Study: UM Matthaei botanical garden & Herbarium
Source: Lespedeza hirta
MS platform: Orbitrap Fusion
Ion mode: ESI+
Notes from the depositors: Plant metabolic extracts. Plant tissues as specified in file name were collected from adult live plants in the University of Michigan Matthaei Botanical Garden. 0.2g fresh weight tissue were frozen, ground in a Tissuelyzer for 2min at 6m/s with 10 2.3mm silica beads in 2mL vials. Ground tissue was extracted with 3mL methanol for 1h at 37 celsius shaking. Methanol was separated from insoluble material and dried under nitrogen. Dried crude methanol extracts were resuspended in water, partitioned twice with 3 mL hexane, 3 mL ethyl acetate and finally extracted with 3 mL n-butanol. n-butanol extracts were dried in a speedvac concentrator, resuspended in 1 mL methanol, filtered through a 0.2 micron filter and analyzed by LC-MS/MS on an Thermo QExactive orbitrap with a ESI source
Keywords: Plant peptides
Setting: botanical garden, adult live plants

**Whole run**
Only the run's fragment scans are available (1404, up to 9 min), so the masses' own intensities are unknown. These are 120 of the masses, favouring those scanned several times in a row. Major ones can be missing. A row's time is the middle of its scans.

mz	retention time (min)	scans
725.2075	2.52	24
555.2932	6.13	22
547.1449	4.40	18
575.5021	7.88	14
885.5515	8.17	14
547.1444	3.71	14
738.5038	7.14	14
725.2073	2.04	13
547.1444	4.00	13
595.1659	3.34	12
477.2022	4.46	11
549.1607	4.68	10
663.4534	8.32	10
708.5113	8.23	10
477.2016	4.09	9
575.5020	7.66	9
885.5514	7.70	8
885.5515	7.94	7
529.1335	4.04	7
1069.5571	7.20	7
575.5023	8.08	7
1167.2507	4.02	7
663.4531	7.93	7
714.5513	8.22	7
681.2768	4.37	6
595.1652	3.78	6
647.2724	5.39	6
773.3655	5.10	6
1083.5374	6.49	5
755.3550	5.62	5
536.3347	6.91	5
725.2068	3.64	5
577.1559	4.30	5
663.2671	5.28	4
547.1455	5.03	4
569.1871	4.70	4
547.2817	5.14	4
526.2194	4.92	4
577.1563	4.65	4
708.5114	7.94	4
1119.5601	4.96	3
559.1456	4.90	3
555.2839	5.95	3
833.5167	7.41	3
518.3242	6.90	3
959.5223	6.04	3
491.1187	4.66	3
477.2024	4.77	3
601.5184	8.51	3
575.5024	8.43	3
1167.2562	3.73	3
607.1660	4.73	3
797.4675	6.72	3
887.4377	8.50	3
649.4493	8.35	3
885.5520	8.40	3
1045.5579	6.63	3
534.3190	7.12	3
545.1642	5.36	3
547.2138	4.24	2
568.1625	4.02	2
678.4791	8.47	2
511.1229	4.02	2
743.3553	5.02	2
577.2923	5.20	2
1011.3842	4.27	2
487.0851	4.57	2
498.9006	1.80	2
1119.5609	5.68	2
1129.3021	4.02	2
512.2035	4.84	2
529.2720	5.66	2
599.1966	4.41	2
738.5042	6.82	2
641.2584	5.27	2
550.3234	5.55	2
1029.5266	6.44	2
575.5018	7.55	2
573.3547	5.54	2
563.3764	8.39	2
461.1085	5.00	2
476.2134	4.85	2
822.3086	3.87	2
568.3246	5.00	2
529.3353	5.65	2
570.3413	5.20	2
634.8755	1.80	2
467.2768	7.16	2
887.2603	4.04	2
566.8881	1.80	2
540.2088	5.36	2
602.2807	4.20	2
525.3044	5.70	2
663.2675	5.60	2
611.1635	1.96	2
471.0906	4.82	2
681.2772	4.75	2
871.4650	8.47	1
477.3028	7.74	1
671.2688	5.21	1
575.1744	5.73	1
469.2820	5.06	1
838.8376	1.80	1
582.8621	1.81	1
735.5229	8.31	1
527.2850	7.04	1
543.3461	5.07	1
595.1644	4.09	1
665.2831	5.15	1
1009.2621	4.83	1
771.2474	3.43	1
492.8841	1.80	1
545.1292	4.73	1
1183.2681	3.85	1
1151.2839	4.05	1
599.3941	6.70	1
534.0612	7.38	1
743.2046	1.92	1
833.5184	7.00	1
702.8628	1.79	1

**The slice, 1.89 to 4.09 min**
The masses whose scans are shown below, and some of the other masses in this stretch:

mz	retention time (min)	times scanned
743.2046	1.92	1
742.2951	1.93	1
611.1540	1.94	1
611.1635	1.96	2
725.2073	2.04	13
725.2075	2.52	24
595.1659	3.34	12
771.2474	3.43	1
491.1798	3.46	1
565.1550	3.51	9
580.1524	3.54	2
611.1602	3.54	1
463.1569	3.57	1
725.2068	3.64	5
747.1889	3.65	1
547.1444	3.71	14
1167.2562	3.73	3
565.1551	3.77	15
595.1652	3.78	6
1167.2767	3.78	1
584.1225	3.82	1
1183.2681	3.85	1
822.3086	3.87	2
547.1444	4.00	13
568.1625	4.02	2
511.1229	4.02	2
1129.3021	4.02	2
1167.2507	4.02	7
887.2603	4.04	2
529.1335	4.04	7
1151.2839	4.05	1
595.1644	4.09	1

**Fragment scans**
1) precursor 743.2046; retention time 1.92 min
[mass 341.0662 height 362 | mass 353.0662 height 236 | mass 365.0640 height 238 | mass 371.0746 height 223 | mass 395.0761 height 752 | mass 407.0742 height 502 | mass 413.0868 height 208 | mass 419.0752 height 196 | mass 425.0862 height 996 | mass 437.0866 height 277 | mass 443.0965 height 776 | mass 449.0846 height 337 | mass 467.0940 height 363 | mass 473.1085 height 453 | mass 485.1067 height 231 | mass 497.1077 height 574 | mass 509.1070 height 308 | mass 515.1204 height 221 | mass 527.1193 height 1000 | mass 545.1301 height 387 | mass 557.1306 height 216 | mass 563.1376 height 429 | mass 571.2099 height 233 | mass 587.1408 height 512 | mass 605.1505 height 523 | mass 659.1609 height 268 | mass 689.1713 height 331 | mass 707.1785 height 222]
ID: Fragment formulas: 605.1505 C28H29O15+, 545.1301 C26H25O13+, 473.1085 C23H21O11+, 443.0965 C22H19O10+, 425.0862 C22H17O9+, 395.0761 C21H15O8+. Best ion formula, uncertain: C32H39O20+. Class: Flavonoids.

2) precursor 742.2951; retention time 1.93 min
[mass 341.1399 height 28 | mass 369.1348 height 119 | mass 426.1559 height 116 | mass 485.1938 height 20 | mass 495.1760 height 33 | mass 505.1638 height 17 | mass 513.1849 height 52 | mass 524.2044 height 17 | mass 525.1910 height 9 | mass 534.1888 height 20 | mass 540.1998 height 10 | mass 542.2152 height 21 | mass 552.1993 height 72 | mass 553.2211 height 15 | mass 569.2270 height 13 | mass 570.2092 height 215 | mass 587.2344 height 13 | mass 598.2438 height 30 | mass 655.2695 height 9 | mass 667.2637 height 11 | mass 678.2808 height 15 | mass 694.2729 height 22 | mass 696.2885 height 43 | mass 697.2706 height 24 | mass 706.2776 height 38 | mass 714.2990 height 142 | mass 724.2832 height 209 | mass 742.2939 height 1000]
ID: Formula C39H38F3N7O5 ([M+H]+), rings plus double bonds: 23. No structure assigned.

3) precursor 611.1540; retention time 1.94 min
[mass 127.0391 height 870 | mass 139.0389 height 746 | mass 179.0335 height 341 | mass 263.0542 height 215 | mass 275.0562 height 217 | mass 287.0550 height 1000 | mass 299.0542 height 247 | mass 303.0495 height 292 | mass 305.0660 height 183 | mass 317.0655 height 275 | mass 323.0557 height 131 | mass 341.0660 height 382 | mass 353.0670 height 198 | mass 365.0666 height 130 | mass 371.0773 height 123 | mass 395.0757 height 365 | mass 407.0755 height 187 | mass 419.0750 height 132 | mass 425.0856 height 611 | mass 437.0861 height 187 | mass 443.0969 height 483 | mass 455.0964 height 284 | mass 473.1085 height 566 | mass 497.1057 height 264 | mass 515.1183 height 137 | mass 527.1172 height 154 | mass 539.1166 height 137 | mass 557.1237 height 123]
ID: Mass differences fit 3 H2O to 557.1237. Small ions: 139.0389 C7H7O3+, 127.0391 C6H7O3+. Candidate ion formulas, none certain: C34H27O11+ 0.81. Top candidate: [M+H]+ of C34H26O11.

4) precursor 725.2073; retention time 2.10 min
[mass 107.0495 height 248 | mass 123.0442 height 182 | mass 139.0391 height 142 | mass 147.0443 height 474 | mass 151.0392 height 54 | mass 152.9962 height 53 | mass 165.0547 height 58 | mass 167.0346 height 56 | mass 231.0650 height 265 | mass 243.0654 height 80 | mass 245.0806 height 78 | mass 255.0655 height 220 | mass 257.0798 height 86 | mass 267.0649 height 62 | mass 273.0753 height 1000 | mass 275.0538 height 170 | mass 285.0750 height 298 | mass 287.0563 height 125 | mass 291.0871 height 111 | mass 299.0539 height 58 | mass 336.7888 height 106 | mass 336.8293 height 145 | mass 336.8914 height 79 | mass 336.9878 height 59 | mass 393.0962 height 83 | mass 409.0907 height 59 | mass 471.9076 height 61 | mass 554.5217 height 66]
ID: Ion C36H37O16+, likely [M+H]+ of C36H36O16; structure open. Class: Flavonoids.
Ranked candidates for C36H36O16 [M+H]+: OCC1OC(OC2Cc3c(O)cc(O)c(C4c5c(O)cc(O)cc5OC(c5ccc(O)cc5)C4O)c3OC2c2ccc(O)c(O)c2)C(O)C(O)C1O: 0.09; OCC1OC(OC2C(c3ccc(O)cc3)Oc3cc(O)cc(O)c3C2c2c(O)cc(O)c3c2OC(c2ccc(O)c(O)c2)C(O)C3)C(O)C(O)C1O: 0.04; not listed: 0.87

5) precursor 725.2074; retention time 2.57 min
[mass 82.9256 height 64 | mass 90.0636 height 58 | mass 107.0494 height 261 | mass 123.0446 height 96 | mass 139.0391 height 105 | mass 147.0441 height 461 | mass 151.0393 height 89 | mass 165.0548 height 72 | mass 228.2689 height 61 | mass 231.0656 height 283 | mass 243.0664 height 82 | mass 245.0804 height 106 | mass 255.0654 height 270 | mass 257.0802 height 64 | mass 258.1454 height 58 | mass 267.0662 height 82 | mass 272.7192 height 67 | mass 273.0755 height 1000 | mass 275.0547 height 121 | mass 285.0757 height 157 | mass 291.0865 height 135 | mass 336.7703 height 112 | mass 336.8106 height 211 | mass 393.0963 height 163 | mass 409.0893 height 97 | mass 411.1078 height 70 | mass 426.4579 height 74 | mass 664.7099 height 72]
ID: Ion C36H37O16+, likely [M+H]+ of C36H36O16; structure open. Class: Flavonoids.
Ranked candidates for C36H36O16 [M+H]+: OCC1OC(OC2Cc3c(O)cc(O)c(C4c5c(O)cc(O)cc5OC(c5ccc(O)cc5)C4O)c3OC2c2ccc(O)c(O)c2)C(O)C(O)C1O: 0.09; OCC1OC(OC2C(c3ccc(O)cc3)Oc3cc(O)cc(O)c3C2c2c(O)cc(O)c3c2OC(c2ccc(O)c(O)c2)C(O)C3)C(O)C(O)C1O: 0.04; not listed: 0.87

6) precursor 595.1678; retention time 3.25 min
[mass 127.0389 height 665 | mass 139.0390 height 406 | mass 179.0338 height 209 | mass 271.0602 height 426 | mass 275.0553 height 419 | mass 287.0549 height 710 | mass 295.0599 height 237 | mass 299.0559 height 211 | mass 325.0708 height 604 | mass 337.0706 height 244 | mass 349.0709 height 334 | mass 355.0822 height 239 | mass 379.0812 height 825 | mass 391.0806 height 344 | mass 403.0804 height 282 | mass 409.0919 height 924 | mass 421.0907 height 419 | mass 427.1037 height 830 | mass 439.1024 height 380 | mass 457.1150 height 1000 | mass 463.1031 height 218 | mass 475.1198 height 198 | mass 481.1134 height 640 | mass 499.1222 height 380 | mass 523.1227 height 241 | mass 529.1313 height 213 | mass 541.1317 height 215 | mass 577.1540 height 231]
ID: Best ion formula, uncertain: C27H31O15+. A better scan would help confirm this.

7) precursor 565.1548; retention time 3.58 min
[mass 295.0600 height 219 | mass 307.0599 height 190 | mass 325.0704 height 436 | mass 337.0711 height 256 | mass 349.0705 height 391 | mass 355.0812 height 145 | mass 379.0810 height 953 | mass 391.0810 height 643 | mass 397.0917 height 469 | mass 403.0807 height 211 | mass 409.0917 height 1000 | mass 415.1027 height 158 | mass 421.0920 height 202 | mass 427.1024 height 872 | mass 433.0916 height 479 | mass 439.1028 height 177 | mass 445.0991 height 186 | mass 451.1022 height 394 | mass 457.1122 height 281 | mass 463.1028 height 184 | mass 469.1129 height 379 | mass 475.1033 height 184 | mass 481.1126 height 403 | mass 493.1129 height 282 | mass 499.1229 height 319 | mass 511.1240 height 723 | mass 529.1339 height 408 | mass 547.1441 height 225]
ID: Mass differences fit H2O to 547.1441, 2 H2O to 529.1339, 3 H2O to 511.1240. The ion is C26H29O14+. Class: Flavonoids.

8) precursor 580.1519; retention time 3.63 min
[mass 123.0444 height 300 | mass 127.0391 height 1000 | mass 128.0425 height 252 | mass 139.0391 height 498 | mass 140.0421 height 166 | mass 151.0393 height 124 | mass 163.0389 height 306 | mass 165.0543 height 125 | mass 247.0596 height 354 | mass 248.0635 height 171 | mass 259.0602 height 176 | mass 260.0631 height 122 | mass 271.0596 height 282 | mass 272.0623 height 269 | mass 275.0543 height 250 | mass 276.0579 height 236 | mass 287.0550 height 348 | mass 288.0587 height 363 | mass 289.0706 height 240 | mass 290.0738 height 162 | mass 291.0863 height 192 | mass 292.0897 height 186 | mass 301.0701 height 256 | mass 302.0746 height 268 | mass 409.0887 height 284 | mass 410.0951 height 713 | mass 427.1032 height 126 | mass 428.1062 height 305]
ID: Small ions: 139.0391 C7H7O3+, 127.0391 C6H7O3+, 123.0444 C7H7O2+.

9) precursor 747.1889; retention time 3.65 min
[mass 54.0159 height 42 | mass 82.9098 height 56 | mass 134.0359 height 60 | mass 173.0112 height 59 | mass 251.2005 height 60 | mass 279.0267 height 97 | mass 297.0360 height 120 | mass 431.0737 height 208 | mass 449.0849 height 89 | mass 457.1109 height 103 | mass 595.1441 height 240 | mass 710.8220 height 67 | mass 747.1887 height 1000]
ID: Ion C36H36NaO16+, likely [M+Na]+ of C36H36O16; structure open. Class: Flavonoids.

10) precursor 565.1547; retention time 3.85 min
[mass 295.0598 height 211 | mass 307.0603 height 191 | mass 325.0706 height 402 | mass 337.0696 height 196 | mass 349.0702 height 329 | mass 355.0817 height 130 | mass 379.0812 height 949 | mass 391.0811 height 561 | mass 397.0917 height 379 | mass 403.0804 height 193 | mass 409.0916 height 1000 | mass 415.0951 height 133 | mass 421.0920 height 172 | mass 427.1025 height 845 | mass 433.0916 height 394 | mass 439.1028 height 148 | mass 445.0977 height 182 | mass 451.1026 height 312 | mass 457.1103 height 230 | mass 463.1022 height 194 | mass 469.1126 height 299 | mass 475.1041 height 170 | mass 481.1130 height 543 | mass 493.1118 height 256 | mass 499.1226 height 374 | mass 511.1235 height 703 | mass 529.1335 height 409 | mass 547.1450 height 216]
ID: Mass differences fit H2O to 547.1450, 2 H2O to 529.1335, 3 H2O to 511.1235. The ion is C26H29O14+. Class: Flavonoids.

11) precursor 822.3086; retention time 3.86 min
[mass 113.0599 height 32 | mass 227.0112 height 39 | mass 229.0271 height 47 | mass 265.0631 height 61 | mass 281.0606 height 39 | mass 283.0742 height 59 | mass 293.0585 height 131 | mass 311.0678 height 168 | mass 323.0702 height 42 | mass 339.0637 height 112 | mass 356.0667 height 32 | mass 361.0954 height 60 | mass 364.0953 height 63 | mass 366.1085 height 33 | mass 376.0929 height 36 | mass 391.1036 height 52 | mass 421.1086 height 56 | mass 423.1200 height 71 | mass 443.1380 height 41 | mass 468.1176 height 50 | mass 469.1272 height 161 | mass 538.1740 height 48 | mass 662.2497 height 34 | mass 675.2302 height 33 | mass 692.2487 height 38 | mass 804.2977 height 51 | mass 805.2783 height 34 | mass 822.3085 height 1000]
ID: Mass differences fit H2O to 804.2977. Small ions: 113.0599 C6H9O2+.

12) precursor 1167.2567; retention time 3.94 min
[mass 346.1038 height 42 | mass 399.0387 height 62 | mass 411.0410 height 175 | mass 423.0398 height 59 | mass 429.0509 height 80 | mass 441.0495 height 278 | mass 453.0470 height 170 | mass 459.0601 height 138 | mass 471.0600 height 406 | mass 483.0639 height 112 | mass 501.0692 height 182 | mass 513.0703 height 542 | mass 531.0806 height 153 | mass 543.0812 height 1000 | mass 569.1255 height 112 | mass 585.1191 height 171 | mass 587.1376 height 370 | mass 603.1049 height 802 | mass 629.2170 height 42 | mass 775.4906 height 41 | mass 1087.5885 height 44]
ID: The ion is C52H56KO28+. Another ion of the same compound would help confirm this. Much of the strong signal is not assigned to this ion.

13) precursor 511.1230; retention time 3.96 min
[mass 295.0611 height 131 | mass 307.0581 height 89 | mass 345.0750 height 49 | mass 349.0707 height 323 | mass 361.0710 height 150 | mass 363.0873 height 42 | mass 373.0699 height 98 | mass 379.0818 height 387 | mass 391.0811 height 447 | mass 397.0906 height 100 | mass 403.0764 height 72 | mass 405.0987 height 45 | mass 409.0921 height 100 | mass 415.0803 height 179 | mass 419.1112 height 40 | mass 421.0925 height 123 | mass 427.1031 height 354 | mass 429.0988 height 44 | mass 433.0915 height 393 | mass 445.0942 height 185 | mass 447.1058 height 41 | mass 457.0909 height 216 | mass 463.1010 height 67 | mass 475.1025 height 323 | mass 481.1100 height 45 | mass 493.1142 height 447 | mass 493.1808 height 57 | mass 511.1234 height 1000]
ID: The ion is C26H23O11+.

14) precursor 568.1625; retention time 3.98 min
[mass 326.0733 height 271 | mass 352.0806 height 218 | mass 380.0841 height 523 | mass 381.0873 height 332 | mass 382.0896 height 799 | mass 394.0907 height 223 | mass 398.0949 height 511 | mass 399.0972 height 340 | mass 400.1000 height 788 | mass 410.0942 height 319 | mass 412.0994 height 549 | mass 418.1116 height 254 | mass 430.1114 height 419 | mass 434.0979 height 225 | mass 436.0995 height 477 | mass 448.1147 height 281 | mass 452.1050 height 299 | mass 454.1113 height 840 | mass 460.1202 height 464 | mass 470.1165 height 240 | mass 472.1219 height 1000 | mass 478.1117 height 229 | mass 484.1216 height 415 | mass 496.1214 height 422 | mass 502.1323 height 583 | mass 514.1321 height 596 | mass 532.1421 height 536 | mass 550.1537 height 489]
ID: Mass differences fit H2O to 550.1537, 2 H2O to 532.1421, 3 H2O to 514.1321. Candidate ion formulas, none certain: C23H31NNaO14+ 0.20; C20H30N3O16+ 0.09.

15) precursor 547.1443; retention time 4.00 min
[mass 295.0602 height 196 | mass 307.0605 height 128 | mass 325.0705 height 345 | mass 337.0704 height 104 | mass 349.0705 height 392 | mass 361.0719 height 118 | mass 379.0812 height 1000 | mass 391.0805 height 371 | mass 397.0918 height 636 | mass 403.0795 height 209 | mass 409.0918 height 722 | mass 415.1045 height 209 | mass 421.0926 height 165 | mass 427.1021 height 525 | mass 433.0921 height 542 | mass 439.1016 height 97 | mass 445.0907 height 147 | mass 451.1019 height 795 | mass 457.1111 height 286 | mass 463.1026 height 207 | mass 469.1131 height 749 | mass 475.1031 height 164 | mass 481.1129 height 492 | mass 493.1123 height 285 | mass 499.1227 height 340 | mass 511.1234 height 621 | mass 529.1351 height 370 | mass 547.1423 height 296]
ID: Mass differences fit H2O to 529.1351, 2 H2O to 511.1234, 3 H2O to 493.1123. [M+H-H2O]+ of C26H28O14; probably Isoschaftoside, O=c1cc(-c2ccc(O)cc2)oc2c(C3OC(CO)C(O)C(O)C3O)c(O)c(C3OCC(O)C(O)C3O)c(O)c12 or a near isomer. Class: Flavonoids.

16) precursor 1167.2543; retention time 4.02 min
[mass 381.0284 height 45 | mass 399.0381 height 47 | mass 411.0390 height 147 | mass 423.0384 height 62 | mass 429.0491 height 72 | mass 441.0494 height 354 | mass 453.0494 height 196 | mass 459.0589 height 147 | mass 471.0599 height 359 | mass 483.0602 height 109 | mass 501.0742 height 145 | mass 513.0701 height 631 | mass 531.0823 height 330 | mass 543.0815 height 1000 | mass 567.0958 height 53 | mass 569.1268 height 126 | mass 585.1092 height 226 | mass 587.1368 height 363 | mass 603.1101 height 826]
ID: Best ion formula, uncertain: C52H56KO28+. Another ion of the same compound would help confirm this. Much of the strong signal is not assigned to this ion.

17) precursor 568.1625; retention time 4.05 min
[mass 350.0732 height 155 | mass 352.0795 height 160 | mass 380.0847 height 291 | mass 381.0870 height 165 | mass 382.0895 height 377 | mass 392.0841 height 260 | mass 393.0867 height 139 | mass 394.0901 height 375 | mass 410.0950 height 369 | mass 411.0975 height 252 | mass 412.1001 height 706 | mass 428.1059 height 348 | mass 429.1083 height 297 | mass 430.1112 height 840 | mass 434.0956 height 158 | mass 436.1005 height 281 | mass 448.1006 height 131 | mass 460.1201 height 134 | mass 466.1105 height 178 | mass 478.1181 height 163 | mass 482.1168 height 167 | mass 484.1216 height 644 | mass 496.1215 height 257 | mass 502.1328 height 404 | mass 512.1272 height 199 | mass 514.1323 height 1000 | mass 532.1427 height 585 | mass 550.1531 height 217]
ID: Mass differences fit H2O to 550.1531, 2 H2O to 532.1427, 3 H2O to 514.1323.

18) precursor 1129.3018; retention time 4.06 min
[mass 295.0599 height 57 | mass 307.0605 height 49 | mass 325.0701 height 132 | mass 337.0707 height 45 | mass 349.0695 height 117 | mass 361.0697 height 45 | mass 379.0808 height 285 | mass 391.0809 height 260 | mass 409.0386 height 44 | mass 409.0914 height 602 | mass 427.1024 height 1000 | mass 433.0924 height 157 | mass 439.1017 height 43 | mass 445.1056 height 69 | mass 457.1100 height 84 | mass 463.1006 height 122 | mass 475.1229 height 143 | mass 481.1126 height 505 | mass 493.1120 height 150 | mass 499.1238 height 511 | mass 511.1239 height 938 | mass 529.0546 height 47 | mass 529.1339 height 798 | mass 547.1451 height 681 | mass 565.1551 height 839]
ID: Comes out with scan 15, and together they fit one molecule, C26H28O14, as [M+H-H2O]+ there and [2M+H]+ here. The ion is then C52H57O28+.

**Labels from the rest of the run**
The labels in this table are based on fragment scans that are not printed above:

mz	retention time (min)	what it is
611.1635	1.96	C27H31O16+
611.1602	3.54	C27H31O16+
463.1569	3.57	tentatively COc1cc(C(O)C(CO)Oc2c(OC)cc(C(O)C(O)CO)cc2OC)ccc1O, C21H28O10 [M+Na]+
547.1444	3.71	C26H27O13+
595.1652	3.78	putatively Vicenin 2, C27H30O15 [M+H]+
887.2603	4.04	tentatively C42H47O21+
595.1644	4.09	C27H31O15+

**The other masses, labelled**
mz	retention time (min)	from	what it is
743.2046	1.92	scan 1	tentatively C32H39O20+
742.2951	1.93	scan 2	probably C39H38F3N7O5 [M+H]+
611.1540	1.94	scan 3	unknown
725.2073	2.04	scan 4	probably C36H36O16 [M+H]+
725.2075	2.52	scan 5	probably C36H36O16 [M+H]+
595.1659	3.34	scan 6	tentatively C27H31O15+
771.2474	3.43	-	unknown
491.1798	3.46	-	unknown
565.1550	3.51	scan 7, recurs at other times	C26H29O14+ (perhaps background, or a peak's tail)
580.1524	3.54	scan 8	unknown
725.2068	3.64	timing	probably [M+H]+ of the molecule that gives 747.1889 (C36H36O16)
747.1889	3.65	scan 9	probably C36H36O16 [M+Na]+
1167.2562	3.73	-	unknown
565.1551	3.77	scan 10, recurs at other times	C26H29O14+ (perhaps background, or a peak's tail)
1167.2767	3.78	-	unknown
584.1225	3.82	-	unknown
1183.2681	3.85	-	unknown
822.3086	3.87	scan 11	unknown
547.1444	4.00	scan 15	likely Isoschaftoside or an isomer, C26H28O14 [M+H-H2O]+
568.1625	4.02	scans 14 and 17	unknown
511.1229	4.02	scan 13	C26H23O11+
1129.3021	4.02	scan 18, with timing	probably [2M+H]+ of the molecule that gives 547.1444 (likely Isoschaftoside or an isomer)
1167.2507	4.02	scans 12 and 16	probably C52H56KO28+ (the spectrum may be mixed)
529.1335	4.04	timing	probably [M+H-2H2O]+ of the molecule that gives 547.1444 (likely Isoschaftoside or an isomer)
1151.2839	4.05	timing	probably [2M+Na]+ of the molecule that gives 547.1444 (likely Isoschaftoside or an isomer)

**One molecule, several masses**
- At 3.65 min, 2 masses probably come from one molecule, C36H36O16: 747.1889 [M+Na]+ and 725.2068 [M+H]+.
- At 4.00 min, 4 masses probably come from one molecule, likely Isoschaftoside or an isomer (C26H28O14): 547.1444 [M+H-H2O]+, 529.1335 [M+H-2H2O]+, 1129.3021 [2M+H]+ and 1151.2839 [2M+Na]+.